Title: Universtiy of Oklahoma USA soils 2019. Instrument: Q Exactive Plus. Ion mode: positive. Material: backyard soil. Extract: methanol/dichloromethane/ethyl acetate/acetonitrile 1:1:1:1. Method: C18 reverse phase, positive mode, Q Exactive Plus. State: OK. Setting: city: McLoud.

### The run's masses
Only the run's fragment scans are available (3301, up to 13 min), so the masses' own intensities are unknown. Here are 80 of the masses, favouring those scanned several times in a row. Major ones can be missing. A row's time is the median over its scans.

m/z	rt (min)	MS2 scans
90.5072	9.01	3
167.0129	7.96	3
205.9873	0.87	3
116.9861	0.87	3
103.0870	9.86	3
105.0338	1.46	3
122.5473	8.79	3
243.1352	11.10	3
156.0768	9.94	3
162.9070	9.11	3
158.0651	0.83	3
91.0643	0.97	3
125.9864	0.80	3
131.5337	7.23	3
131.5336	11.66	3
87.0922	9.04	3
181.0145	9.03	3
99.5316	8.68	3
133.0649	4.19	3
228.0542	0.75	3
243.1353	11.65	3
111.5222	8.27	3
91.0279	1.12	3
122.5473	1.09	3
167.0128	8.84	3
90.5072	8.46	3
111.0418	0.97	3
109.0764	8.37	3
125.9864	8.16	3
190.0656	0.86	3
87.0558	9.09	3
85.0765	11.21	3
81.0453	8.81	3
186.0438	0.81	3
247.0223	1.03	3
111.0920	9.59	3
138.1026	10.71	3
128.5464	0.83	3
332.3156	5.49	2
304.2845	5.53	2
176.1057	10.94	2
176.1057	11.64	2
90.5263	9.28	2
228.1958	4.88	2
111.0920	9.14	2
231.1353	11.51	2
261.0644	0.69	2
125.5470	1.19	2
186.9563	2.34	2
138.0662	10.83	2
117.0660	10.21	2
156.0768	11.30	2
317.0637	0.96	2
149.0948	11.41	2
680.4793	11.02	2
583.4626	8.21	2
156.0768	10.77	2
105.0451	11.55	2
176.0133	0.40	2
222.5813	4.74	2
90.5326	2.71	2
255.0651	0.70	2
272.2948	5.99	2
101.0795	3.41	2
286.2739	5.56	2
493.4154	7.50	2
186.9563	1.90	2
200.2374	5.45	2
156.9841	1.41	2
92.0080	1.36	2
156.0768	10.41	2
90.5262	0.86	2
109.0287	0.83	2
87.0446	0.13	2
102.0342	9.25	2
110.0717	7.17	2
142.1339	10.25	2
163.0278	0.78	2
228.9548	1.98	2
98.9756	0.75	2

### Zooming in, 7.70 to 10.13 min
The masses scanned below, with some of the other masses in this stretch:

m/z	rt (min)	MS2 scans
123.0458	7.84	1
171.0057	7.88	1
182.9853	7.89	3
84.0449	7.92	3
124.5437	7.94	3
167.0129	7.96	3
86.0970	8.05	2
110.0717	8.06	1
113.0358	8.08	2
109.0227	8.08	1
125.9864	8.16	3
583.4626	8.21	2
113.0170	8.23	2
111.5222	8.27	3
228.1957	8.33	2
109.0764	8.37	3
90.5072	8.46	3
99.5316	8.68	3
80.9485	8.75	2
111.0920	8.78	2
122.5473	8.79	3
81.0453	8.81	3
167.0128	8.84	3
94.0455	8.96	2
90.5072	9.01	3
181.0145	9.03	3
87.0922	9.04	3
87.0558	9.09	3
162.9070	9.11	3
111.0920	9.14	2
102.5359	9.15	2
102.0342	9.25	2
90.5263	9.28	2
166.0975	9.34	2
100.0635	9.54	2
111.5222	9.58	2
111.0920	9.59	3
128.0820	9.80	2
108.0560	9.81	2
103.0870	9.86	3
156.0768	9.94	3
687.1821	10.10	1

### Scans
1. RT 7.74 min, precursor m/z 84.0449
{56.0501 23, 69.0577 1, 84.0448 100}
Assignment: Ion C4H6NO+, likely [M+H]+ of C4H5NO; structure open. (p = 0.80).
Peaks:
  56.0501 = C3H6N+ loss of CO
  84.0448 = C4H6NO+ (precursor)

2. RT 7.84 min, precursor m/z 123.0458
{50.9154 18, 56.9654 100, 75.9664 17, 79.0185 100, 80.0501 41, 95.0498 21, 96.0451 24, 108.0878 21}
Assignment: Mass differences fit CO to 95.0498. Low-mass fragments fit 95.0498 C6H7O+, 79.0185 C5H3O+.

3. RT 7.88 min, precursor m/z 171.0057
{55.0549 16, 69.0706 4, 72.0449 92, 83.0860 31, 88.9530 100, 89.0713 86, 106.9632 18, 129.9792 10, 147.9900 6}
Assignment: Best ion formula, uncertain: C8H4NaO3+. This ion alone may not settle the call. Much of the strong signal is not assigned to this ion.

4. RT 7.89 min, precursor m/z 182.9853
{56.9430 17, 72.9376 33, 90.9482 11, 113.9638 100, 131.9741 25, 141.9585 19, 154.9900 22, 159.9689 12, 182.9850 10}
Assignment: Likely inorganic or metal-containing ion. (p = 0.80)

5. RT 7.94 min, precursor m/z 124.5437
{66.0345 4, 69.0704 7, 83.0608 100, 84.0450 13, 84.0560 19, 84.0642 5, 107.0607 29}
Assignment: No annotation.

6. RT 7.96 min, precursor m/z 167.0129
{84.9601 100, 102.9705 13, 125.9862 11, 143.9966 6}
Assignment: Reads as calcium adduct ion (CaC5H7N2O2+). (p = 0.89)

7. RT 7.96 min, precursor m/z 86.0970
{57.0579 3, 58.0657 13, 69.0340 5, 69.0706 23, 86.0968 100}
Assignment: Ion C5H12N+, likely [M+H]+ of C5H11N; structure open. (p = 0.90).
Chance of each structure for C5H11N [M+H]+:
  Piperidine, C1CCNCC1 41%
  3-methylbutan-1-imine, CC(C)CC=N 10%
  2-methylbutan-1-imine, CCC(C)C=N 4%
  something else 45%
Peaks:
  58.0657 = C3H8N+ loss of C2H4
  69.0706 = C5H9+ loss of NH3
  86.0968 = C5H12N+ (precursor)

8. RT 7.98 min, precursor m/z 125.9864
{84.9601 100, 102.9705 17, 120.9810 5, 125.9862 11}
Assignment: Reads as calcium adduct ion (CaC3H4NO2+). (p = 0.65)

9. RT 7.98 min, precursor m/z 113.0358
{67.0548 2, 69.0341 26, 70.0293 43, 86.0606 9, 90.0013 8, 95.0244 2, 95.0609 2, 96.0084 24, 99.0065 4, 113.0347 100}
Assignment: [M+H]+ of C4H4N2O2; best candidate, uncertain: Uracil, O=c1cc[nH]c(=O)[nH]1. (p = 0.52).
Chance of each structure for C4H4N2O2 [M+H]+:
  Uracil, O=c1cc[nH]c(=O)[nH]1 52%
  something else 48%
Peaks:
  70.0293 = C3H4NO+ loss of HNCO
  95.0244 = C4H3N2O+ loss of H2O
  96.0084 = C4H2NO2+ loss of NH3
  113.0347 = C4H5N2O2+ (precursor)

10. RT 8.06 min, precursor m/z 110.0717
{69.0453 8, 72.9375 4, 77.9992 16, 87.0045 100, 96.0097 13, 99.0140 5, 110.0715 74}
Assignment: Ion C5H8N3+, likely [M+H]+ of C5H7N3; structure open. Much of the strong signal is not assigned to this ion.

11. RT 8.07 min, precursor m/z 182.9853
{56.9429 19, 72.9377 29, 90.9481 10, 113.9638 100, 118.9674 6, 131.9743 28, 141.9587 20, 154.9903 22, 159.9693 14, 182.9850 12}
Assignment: Likely inorganic or metal-containing ion. (p = 0.80)

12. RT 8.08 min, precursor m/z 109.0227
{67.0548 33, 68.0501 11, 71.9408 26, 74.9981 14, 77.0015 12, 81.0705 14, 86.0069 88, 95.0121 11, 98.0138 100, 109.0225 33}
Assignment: Unassigned.

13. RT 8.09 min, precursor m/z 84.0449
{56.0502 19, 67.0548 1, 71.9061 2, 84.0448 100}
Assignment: Composition C4H6NO+; not identified further. A better scan would help confirm this. (p = 0.98).
Peaks:
  56.0502 = C3H6N+ loss of CO
  84.0448 = C4H6NO+ (precursor)

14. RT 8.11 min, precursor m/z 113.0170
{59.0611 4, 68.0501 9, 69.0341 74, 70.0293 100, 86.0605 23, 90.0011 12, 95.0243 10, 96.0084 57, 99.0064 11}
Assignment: No annotation.

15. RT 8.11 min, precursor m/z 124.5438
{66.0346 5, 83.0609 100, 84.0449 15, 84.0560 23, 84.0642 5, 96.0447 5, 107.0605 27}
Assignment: No annotation.

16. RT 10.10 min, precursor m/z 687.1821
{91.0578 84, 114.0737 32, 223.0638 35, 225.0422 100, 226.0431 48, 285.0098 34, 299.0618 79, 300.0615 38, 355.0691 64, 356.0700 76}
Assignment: Likely siloxane background ion. (p = 0.95)

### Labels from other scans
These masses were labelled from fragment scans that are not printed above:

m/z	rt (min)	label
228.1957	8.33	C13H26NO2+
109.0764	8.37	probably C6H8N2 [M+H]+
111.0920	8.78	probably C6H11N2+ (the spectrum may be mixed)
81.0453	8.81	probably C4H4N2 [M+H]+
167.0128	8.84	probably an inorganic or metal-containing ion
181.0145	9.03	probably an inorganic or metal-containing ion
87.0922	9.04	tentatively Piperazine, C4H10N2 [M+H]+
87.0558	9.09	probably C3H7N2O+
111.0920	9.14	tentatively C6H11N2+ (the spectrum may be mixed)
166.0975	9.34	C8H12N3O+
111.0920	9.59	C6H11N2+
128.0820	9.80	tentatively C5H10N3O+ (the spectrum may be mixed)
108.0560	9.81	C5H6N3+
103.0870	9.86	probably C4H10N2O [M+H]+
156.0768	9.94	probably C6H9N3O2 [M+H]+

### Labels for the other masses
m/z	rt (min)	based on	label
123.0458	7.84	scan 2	not assigned
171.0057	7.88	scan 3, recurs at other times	tentatively C8H4NaO3+ (the spectrum may be mixed) (perhaps background, or a peak's tail)
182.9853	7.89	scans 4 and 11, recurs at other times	probably an inorganic or metal-containing ion (perhaps background, or a peak's tail)
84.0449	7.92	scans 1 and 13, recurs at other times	probably C4H5NO [M+H]+ (perhaps background, or a peak's tail)
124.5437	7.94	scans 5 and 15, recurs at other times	not assigned (perhaps background, or a peak's tail)
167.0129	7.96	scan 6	probably a calcium adduct ion
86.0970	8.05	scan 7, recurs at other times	probably C5H11N [M+H]+ (perhaps background, or a peak's tail)
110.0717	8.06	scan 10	probably C5H7N3 [M+H]+ (the spectrum may be mixed)
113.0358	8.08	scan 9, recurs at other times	tentatively Uracil, C4H4N2O2 [M+H]+ (perhaps background, or a peak's tail)
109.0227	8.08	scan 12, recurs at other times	not assigned (perhaps background, or a peak's tail)
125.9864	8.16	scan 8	probably a calcium adduct ion
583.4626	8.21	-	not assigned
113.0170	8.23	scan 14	not assigned
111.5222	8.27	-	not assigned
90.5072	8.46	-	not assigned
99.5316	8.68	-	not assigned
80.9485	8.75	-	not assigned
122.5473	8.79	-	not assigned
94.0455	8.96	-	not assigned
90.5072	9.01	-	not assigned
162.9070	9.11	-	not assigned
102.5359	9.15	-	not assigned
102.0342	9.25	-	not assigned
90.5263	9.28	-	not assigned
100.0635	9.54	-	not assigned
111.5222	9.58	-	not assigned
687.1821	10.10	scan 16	probably a siloxane background ion